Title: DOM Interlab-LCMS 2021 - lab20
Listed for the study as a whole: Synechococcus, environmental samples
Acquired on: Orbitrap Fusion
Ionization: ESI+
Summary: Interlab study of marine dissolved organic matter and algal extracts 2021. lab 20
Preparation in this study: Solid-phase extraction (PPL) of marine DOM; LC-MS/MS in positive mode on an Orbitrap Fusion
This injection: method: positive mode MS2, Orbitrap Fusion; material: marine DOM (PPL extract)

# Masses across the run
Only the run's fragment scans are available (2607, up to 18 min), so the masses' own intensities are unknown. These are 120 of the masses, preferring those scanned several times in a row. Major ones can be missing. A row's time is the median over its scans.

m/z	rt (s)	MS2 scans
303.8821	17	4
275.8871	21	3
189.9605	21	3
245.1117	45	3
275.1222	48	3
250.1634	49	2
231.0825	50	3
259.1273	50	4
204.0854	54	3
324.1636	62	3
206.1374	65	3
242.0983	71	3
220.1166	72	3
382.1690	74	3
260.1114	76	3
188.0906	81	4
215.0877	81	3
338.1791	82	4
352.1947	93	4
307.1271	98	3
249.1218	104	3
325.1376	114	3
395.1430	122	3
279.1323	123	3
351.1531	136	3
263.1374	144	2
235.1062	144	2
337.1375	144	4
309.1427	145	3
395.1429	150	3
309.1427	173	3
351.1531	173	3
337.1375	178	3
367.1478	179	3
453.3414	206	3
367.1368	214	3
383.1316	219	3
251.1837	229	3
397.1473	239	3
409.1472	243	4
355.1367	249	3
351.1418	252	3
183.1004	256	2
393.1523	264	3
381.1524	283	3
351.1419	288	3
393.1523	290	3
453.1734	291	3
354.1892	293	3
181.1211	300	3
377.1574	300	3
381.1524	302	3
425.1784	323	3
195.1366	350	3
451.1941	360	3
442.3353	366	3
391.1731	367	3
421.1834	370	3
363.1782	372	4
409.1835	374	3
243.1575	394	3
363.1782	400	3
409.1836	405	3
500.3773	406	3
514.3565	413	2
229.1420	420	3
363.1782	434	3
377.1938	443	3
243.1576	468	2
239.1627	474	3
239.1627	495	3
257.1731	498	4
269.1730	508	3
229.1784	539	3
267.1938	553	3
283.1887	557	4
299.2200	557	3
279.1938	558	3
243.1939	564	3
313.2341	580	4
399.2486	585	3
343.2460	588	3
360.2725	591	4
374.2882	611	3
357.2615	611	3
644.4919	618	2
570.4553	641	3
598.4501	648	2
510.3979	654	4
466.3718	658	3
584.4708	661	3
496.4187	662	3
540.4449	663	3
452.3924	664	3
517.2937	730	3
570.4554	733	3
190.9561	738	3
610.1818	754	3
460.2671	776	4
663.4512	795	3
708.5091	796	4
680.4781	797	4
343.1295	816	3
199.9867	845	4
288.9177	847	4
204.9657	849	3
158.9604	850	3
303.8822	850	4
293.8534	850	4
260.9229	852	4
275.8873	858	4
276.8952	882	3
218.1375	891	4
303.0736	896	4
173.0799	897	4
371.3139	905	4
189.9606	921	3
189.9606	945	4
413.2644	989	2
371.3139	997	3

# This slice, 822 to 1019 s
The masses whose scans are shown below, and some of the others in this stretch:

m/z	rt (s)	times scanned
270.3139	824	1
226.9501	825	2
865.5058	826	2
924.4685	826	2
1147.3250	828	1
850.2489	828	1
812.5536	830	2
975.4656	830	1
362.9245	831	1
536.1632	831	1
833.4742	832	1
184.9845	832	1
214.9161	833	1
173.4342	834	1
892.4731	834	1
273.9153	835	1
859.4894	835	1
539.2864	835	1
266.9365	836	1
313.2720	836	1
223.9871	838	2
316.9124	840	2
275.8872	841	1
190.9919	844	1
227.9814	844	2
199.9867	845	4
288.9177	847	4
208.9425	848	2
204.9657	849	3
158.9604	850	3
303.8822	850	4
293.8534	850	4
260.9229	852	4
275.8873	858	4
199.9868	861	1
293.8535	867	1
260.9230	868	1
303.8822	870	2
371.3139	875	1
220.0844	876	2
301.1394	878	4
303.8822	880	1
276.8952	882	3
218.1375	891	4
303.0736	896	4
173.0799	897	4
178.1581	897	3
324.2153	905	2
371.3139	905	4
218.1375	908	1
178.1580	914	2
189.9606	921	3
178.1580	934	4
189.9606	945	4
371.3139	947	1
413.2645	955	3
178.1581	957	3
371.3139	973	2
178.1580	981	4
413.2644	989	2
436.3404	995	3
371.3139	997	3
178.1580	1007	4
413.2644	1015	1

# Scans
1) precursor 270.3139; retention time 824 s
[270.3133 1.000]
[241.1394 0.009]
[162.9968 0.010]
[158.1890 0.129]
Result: Composition C18H40N+; not identified further. Confidence 1.00. Class: Organonitrogen compounds.
Annotated peaks:
- 270.3133 = precursor
- 158.1890 = C10H24N+ (C8H16 lost)

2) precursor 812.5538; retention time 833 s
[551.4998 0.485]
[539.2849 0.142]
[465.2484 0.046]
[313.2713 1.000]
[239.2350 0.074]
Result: Probably SQDG 32:0, C41H78O12S, as [M+NH4]+. Confidence 0.85.
Annotated peaks:
- 551.4998 = C35H67O4+
- 539.2849 = C25H47O10S+
- 465.2484 = C22H41O8S+
- 313.2713 = C19H37O3+
- 239.2350 = C16H31O+

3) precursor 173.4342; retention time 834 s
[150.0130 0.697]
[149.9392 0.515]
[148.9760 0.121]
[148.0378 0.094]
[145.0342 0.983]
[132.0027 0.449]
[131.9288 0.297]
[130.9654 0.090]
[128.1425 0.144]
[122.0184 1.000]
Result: No confident match or formula.

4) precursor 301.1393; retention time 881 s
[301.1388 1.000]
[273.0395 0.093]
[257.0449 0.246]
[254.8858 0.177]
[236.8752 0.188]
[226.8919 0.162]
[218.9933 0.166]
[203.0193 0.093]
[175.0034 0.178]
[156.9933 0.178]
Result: No annotation.

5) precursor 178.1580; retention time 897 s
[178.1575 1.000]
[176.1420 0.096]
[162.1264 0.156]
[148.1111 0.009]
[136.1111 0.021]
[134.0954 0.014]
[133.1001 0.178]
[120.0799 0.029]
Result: Ion C12H20N+, likely [M+H]+ of C12H19N; structure open. Confidence 0.98. Class: Benzene and substituted derivatives.
Possible structures for C12H19N [M+H]+ (probability):
- 0.31 2,6-Diisopropylaniline, CC(C)c1cccc(C(C)C)c1N
- 0.69 other
Annotated peaks:
- 178.1575 = precursor
- 162.1264 = C11H16N+ (CH4 lost)
- 148.1111 = C10H14N+ (C2H6 lost)
- 136.1111 = C9H14N+ (C3H6 lost)
- 134.0954 = C9H12N+ (C3H8 lost)
- 133.1001 = C10H13+ (C2H7N lost)
- 120.0799 = C8H10N+ (C4H10 lost)

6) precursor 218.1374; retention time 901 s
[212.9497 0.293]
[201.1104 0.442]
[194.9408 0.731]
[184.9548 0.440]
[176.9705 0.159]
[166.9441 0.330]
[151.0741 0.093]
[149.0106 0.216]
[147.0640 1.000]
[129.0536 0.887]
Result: Ion C10H20NO4+, likely [M+NH4]+ of C10H16O4; structure open. Confidence 0.92.
Annotated peaks:
- 201.1104 = C10H17O4+ (NH3 lost)
- 151.0741 = C9H11O2+
- 147.0640 = C6H11O4+ (C4H9N lost)
- 129.0536 = C6H9O3+ (C4H11NO lost)

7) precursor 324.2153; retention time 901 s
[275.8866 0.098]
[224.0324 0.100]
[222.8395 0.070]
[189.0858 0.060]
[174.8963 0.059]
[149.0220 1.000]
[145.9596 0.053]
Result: Composition C18H30NO4+; not identified further. Confidence 0.91. Class: Benzene and substituted derivatives.
Annotated peaks:
- 149.0220 = C8H5O3+

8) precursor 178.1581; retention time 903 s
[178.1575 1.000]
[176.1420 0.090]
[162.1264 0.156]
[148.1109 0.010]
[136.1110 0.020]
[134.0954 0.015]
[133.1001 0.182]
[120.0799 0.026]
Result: Ion C12H20N+, likely [M+H]+ of C12H19N; structure open. Confidence 0.98. Class: Benzene and substituted derivatives.
Possible structures for C12H19N [M+H]+ (probability):
- 0.31 2,6-Diisopropylaniline, CC(C)c1cccc(C(C)C)c1N
- 0.69 other
Annotated peaks:
- 178.1575 = precursor
- 162.1264 = C11H16N+ (CH4 lost)
- 148.1109 = C10H14N+ (C2H6 lost)
- 136.1110 = C9H14N+ (C3H6 lost)
- 134.0954 = C9H12N+ (C3H8 lost)
- 133.1001 = C10H13+ (C2H7N lost)
- 120.0799 = C8H10N+ (C4H10 lost)

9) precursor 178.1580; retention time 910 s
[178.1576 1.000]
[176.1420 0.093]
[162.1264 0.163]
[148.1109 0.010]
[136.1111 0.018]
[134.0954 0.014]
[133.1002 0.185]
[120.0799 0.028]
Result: Ion C12H20N+, likely [M+H]+ of C12H19N; structure open. Confidence 0.98. Class: Benzene and substituted derivatives.
Possible structures for C12H19N [M+H]+ (probability):
- 0.31 2,6-Diisopropylaniline, CC(C)c1cccc(C(C)C)c1N
- 0.69 other
Annotated peaks:
- 178.1576 = precursor
- 162.1264 = C11H16N+ (CH4 lost)
- 148.1109 = C10H14N+ (C2H6 lost)
- 136.1111 = C9H14N+ (C3H6 lost)
- 134.0954 = C9H12N+ (C3H8 lost)
- 133.1002 = C10H13+ (C2H7N lost)
- 120.0799 = C8H10N+ (C4H10 lost)

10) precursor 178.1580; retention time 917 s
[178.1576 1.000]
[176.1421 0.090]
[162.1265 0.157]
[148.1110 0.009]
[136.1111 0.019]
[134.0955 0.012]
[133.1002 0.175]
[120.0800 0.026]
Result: Ion C12H20N+, likely [M+H]+ of C12H19N; structure open. Confidence 0.98. Class: Benzene and substituted derivatives.
Possible structures for C12H19N [M+H]+ (probability):
- 0.31 2,6-Diisopropylaniline, CC(C)c1cccc(C(C)C)c1N
- 0.69 other
Annotated peaks:
- 178.1576 = precursor
- 162.1265 = C11H16N+ (CH4 lost)
- 148.1110 = C10H14N+ (C2H6 lost)
- 136.1111 = C9H14N+ (C3H6 lost)
- 134.0955 = C9H12N+ (C3H8 lost)
- 133.1002 = C10H13+ (C2H7N lost)
- 120.0800 = C8H10N+ (C4H10 lost)

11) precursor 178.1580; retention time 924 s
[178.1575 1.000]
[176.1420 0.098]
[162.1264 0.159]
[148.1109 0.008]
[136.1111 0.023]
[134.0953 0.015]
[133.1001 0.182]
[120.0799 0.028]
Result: Ion C12H20N+, likely [M+H]+ of C12H19N; structure open. Confidence 0.98. Class: Benzene and substituted derivatives.
Possible structures for C12H19N [M+H]+ (probability):
- 0.31 2,6-Diisopropylaniline, CC(C)c1cccc(C(C)C)c1N
- 0.69 other
Annotated peaks:
- 178.1575 = precursor
- 162.1264 = C11H16N+ (CH4 lost)
- 148.1109 = C10H14N+ (C2H6 lost)
- 136.1111 = C9H14N+ (C3H6 lost)
- 134.0953 = C9H12N+ (C3H8 lost)
- 133.1001 = C10H13+ (C2H7N lost)
- 120.0799 = C8H10N+ (C4H10 lost)

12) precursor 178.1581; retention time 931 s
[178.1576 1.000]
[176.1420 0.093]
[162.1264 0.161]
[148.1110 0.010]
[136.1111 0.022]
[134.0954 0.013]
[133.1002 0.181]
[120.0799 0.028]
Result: Ion C12H20N+, likely [M+H]+ of C12H19N; structure open. Confidence 0.98.
Possible structures for C12H19N [M+H]+ (probability):
- 0.31 2,6-Diisopropylaniline, CC(C)c1cccc(C(C)C)c1N
- 0.69 other
Annotated peaks:
- 178.1576 = precursor
- 162.1264 = C11H16N+ (CH4 lost)
- 148.1110 = C10H14N+ (C2H6 lost)
- 136.1111 = C9H14N+ (C3H6 lost)
- 134.0954 = C9H12N+ (C3H8 lost)
- 133.1002 = C10H13+ (C2H7N lost)
- 120.0799 = C8H10N+ (C4H10 lost)

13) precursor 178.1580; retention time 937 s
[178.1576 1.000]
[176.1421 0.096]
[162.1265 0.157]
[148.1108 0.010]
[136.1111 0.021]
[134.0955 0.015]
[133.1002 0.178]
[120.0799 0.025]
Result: Ion C12H20N+, likely [M+H]+ of C12H19N; structure open. Confidence 0.98. Class: Benzene and substituted derivatives.
Possible structures for C12H19N [M+H]+ (probability):
- 0.31 2,6-Diisopropylaniline, CC(C)c1cccc(C(C)C)c1N
- 0.69 other
Annotated peaks:
- 178.1576 = precursor
- 162.1265 = C11H16N+ (CH4 lost)
- 148.1108 = C10H14N+ (C2H6 lost)
- 136.1111 = C9H14N+ (C3H6 lost)
- 134.0955 = C9H12N+ (C3H8 lost)
- 133.1002 = C10H13+ (C2H7N lost)
- 120.0799 = C8H10N+ (C4H10 lost)

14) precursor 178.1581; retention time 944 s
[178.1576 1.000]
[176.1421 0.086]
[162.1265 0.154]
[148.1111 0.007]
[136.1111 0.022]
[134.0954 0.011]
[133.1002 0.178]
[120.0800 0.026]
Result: Ion C12H20N+, likely [M+H]+ of C12H19N; structure open. Confidence 0.98. Class: Benzene and substituted derivatives.
Possible structures for C12H19N [M+H]+ (probability):
- 0.31 2,6-Diisopropylaniline, CC(C)c1cccc(C(C)C)c1N
- 0.69 other
Annotated peaks:
- 178.1576 = precursor
- 162.1265 = C11H16N+ (CH4 lost)
- 148.1111 = C10H14N+ (C2H6 lost)
- 136.1111 = C9H14N+ (C3H6 lost)
- 134.0954 = C9H12N+ (C3H8 lost)
- 133.1002 = C10H13+ (C2H7N lost)
- 120.0800 = C8H10N+ (C4H10 lost)

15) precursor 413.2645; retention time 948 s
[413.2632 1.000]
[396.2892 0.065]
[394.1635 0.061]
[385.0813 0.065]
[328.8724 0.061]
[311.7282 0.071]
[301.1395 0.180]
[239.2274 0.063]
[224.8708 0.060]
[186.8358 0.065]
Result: Composition C24H38NaO4+; not identified further. A better scan would help confirm this.

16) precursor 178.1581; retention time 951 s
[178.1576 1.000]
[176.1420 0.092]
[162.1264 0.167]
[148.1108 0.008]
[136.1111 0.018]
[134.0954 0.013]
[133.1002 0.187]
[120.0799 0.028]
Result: Ion C12H20N+, likely [M+H]+ of C12H19N; structure open. Confidence 0.98. Class: Benzene and substituted derivatives.
Possible structures for C12H19N [M+H]+ (probability):
- 0.31 2,6-Diisopropylaniline, CC(C)c1cccc(C(C)C)c1N
- 0.69 other
Annotated peaks:
- 178.1576 = precursor
- 162.1264 = C11H16N+ (CH4 lost)
- 148.1108 = C10H14N+ (C2H6 lost)
- 136.1111 = C9H14N+ (C3H6 lost)
- 134.0954 = C9H12N+ (C3H8 lost)
- 133.1002 = C10H13+ (C2H7N lost)
- 120.0799 = C8H10N+ (C4H10 lost)

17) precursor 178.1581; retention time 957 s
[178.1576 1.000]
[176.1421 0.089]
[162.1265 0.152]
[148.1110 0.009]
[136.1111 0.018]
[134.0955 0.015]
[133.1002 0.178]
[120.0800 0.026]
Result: Ion C12H20N+, likely [M+H]+ of C12H19N; structure open. Confidence 0.98. Class: Benzene and substituted derivatives.
Possible structures for C12H19N [M+H]+ (probability):
- 0.31 2,6-Diisopropylaniline, CC(C)c1cccc(C(C)C)c1N
- 0.69 other
Annotated peaks:
- 178.1576 = precursor
- 162.1265 = C11H16N+ (CH4 lost)
- 148.1110 = C10H14N+ (C2H6 lost)
- 136.1111 = C9H14N+ (C3H6 lost)
- 134.0955 = C9H12N+ (C3H8 lost)
- 133.1002 = C10H13+ (C2H7N lost)
- 120.0800 = C8H10N+ (C4H10 lost)

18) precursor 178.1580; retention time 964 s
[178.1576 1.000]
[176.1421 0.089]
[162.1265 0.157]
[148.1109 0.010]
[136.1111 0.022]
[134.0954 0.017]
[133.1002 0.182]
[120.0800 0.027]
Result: Ion C12H20N+, likely [M+H]+ of C12H19N; structure open. Confidence 0.98. Class: Benzene and substituted derivatives.
Possible structures for C12H19N [M+H]+ (probability):
- 0.31 2,6-Diisopropylaniline, CC(C)c1cccc(C(C)C)c1N
- 0.69 other
Annotated peaks:
- 178.1576 = precursor
- 162.1265 = C11H16N+ (CH4 lost)
- 148.1109 = C10H14N+ (C2H6 lost)
- 136.1111 = C9H14N+ (C3H6 lost)
- 134.0954 = C9H12N+ (C3H8 lost)
- 133.1002 = C10H13+ (C2H7N lost)
- 120.0800 = C8H10N+ (C4H10 lost)

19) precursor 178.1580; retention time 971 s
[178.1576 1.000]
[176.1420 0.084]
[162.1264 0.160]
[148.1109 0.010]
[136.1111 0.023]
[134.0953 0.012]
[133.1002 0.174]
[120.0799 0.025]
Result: Ion C12H20N+, likely [M+H]+ of C12H19N; structure open. Confidence 0.98. Class: Benzene and substituted derivatives.
Possible structures for C12H19N [M+H]+ (probability):
- 0.31 2,6-Diisopropylaniline, CC(C)c1cccc(C(C)C)c1N
- 0.69 other
Annotated peaks:
- 178.1576 = precursor
- 162.1264 = C11H16N+ (CH4 lost)
- 148.1109 = C10H14N+ (C2H6 lost)
- 136.1111 = C9H14N+ (C3H6 lost)
- 134.0953 = C9H12N+ (C3H8 lost)
- 133.1002 = C10H13+ (C2H7N lost)
- 120.0799 = C8H10N+ (C4H10 lost)

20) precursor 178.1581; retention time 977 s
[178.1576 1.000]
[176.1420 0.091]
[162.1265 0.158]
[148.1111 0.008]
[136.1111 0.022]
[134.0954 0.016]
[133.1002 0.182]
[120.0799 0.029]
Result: Ion C12H20N+, likely [M+H]+ of C12H19N; structure open. Confidence 0.98. Class: Benzene and substituted derivatives.
Possible structures for C12H19N [M+H]+ (probability):
- 0.31 2,6-Diisopropylaniline, CC(C)c1cccc(C(C)C)c1N
- 0.69 other
Annotated peaks:
- 178.1576 = precursor
- 162.1265 = C11H16N+ (CH4 lost)
- 148.1111 = C10H14N+ (C2H6 lost)
- 136.1111 = C9H14N+ (C3H6 lost)
- 134.0954 = C9H12N+ (C3H8 lost)
- 133.1002 = C10H13+ (C2H7N lost)
- 120.0799 = C8H10N+ (C4H10 lost)

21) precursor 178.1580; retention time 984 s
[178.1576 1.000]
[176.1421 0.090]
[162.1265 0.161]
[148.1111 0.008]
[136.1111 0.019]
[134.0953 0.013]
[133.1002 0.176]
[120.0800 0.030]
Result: Ion C12H20N+, likely [M+H]+ of C12H19N; structure open. Confidence 0.98.
Possible structures for C12H19N [M+H]+ (probability):
- 0.31 2,6-Diisopropylaniline, CC(C)c1cccc(C(C)C)c1N
- 0.69 other
Annotated peaks:
- 178.1576 = precursor
- 162.1265 = C11H16N+ (CH4 lost)
- 148.1111 = C10H14N+ (C2H6 lost)
- 136.1111 = C9H14N+ (C3H6 lost)
- 134.0953 = C9H12N+ (C3H8 lost)
- 133.1002 = C10H13+ (C2H7N lost)
- 120.0800 = C8H10N+ (C4H10 lost)

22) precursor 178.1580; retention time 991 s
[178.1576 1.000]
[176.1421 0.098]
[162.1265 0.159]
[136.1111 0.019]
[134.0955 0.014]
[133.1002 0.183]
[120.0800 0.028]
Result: Ion C12H20N+, likely [M+H]+ of C12H19N; structure open. Confidence 0.98. Class: Benzene and substituted derivatives.
Possible structures for C12H19N [M+H]+ (probability):
- 0.31 2,6-Diisopropylaniline, CC(C)c1cccc(C(C)C)c1N
- 0.69 other
Annotated peaks:
- 178.1576 = precursor
- 162.1265 = C11H16N+ (CH4 lost)
- 136.1111 = C9H14N+ (C3H6 lost)
- 134.0955 = C9H12N+ (C3H8 lost)
- 133.1002 = C10H13+ (C2H7N lost)
- 120.0800 = C8H10N+ (C4H10 lost)

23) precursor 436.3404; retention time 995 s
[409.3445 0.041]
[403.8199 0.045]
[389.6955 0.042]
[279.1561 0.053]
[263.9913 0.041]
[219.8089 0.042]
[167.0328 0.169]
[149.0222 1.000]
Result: Ion C26H46NO4+, likely [M+NH4]+ of C26H42O4; structure open. Confidence 0.85. Class: Benzene and substituted derivatives. A better scan would help confirm this.
Possible structures for C26H42O4 [M+NH4]+ (probability):
- 0.10 Dinonyl phthalate, CCCCCCCCCOC(=O)c1ccccc1C(=O)OCCCCCCCCC
- 0.05 Octyl decyl phthalate, CCCCCCCCCCOC(=O)c1ccccc1C(=O)OCCCCCCCC
- 0.03 1-O-heptyl 2-O-undecyl benzene-1,2-dicarboxylate, CCCCCCCCCCCOC(=O)c1ccccc1C(=O)OCCCCCCC
- 0.03 bis(2-ethylheptyl) benzene-1,2-dicarboxylate, CCCCCC(CC)COC(=O)c1ccccc1C(=O)OCC(CC)CCCCC
- 0.79 other
Annotated peaks:
- 279.1561 = C16H23O4+ (C10H23N lost)
- 167.0328 = C8H7O4+
- 149.0222 = C8H5O3+

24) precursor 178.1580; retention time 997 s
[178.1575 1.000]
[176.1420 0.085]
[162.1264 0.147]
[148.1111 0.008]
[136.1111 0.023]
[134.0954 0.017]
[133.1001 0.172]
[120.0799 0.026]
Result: Ion C12H20N+, likely [M+H]+ of C12H19N; structure open. Confidence 0.98. Class: Benzene and substituted derivatives.
Possible structures for C12H19N [M+H]+ (probability):
- 0.31 2,6-Diisopropylaniline, CC(C)c1cccc(C(C)C)c1N
- 0.69 other
Annotated peaks:
- 178.1575 = precursor
- 162.1264 = C11H16N+ (CH4 lost)
- 148.1111 = C10H14N+ (C2H6 lost)
- 136.1111 = C9H14N+ (C3H6 lost)
- 134.0954 = C9H12N+ (C3H8 lost)
- 133.1001 = C10H13+ (C2H7N lost)
- 120.0799 = C8H10N+ (C4H10 lost)

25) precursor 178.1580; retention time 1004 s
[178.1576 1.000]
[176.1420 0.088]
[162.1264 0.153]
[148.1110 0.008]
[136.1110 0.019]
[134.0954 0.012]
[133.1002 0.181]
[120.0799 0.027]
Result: Ion C12H20N+, likely [M+H]+ of C12H19N; structure open. Confidence 0.98. Class: Benzene and substituted derivatives.
Possible structures for C12H19N [M+H]+ (probability):
- 0.31 2,6-Diisopropylaniline, CC(C)c1cccc(C(C)C)c1N
- 0.69 other
Annotated peaks:
- 178.1576 = precursor
- 162.1264 = C11H16N+ (CH4 lost)
- 148.1110 = C10H14N+ (C2H6 lost)
- 136.1110 = C9H14N+ (C3H6 lost)
- 134.0954 = C9H12N+ (C3H8 lost)
- 133.1002 = C10H13+ (C2H7N lost)
- 120.0799 = C8H10N+ (C4H10 lost)

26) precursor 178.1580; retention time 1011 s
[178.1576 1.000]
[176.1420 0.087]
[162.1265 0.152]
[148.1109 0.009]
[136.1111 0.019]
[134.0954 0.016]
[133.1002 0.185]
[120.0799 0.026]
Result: Ion C12H20N+, likely [M+H]+ of C12H19N; structure open. Confidence 0.98. Class: Benzene and substituted derivatives.
Possible structures for C12H19N [M+H]+ (probability):
- 0.31 2,6-Diisopropylaniline, CC(C)c1cccc(C(C)C)c1N
- 0.69 other
Annotated peaks:
- 178.1576 = precursor
- 162.1265 = C11H16N+ (CH4 lost)
- 148.1109 = C10H14N+ (C2H6 lost)
- 136.1111 = C9H14N+ (C3H6 lost)
- 134.0954 = C9H12N+ (C3H8 lost)
- 133.1002 = C10H13+ (C2H7N lost)
- 120.0799 = C8H10N+ (C4H10 lost)

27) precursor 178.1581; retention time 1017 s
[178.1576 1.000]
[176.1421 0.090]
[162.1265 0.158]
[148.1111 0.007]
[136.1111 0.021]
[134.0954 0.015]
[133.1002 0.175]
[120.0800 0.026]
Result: Ion C12H20N+, likely [M+H]+ of C12H19N; structure open. Confidence 0.98. Class: Benzene and substituted derivatives.
Possible structures for C12H19N [M+H]+ (probability):
- 0.31 2,6-Diisopropylaniline, CC(C)c1cccc(C(C)C)c1N
- 0.69 other
Annotated peaks:
- 178.1576 = precursor
- 162.1265 = C11H16N+ (CH4 lost)
- 148.1111 = C10H14N+ (C2H6 lost)
- 136.1111 = C9H14N+ (C3H6 lost)
- 134.0954 = C9H12N+ (C3H8 lost)
- 133.1002 = C10H13+ (C2H7N lost)
- 120.0800 = C8H10N+ (C4H10 lost)

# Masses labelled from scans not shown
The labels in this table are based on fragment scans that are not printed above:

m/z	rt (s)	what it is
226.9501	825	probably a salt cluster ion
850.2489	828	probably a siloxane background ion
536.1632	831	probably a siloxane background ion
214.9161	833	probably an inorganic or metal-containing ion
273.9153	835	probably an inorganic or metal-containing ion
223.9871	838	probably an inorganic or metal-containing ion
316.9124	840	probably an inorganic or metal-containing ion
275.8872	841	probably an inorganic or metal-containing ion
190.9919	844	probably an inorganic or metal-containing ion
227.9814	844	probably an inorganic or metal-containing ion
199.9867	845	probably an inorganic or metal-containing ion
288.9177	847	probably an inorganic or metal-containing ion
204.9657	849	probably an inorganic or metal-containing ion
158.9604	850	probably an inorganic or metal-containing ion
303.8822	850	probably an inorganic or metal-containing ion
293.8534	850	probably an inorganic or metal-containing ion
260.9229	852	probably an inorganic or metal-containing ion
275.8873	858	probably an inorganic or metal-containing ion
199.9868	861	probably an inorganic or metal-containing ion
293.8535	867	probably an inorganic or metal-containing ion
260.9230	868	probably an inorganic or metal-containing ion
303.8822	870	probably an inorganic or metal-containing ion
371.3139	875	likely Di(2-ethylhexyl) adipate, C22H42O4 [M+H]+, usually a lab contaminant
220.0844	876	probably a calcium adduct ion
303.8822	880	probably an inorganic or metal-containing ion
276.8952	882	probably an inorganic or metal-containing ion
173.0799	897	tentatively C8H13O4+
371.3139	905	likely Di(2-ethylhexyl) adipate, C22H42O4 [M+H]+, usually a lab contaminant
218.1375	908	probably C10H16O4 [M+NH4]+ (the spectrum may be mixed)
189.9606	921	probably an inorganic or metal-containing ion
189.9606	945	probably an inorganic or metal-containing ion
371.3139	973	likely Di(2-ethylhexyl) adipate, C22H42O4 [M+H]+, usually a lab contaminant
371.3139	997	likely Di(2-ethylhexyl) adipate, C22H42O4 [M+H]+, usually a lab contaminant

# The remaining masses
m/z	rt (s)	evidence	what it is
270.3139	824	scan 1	C18H40N+
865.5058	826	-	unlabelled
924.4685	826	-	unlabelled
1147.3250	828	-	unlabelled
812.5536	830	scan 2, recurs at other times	likely SQDG 32:0, C41H78O12S [M+NH4]+ (perhaps background, or a peak's tail)
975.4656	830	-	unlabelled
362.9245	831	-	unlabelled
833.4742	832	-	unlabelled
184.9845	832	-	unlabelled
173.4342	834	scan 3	unlabelled
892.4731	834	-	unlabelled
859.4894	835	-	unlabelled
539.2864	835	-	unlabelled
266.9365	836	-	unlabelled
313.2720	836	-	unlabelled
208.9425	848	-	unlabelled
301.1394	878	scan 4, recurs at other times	unlabelled (perhaps background, or a peak's tail)
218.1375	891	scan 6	probably C10H16O4 [M+NH4]+
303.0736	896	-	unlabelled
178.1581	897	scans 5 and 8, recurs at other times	probably C12H19N [M+H]+ (perhaps background, or a peak's tail)
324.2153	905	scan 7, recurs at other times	C18H30NO4+ (perhaps background, or a peak's tail)
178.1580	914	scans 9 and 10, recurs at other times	probably C12H19N [M+H]+ (perhaps background, or a peak's tail)
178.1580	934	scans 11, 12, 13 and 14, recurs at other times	probably C12H19N [M+H]+ (perhaps background, or a peak's tail)
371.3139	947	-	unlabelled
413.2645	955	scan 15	probably C24H38NaO4+
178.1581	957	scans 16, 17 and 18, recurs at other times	probably C12H19N [M+H]+ (perhaps background, or a peak's tail)
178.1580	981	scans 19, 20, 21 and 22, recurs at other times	probably C12H19N [M+H]+ (perhaps background, or a peak's tail)
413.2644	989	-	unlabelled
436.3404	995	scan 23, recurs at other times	probably C26H42O4 [M+NH4]+ (perhaps background, or a peak's tail)
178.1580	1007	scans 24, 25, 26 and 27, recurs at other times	probably C12H19N [M+H]+ (perhaps background, or a peak's tail)
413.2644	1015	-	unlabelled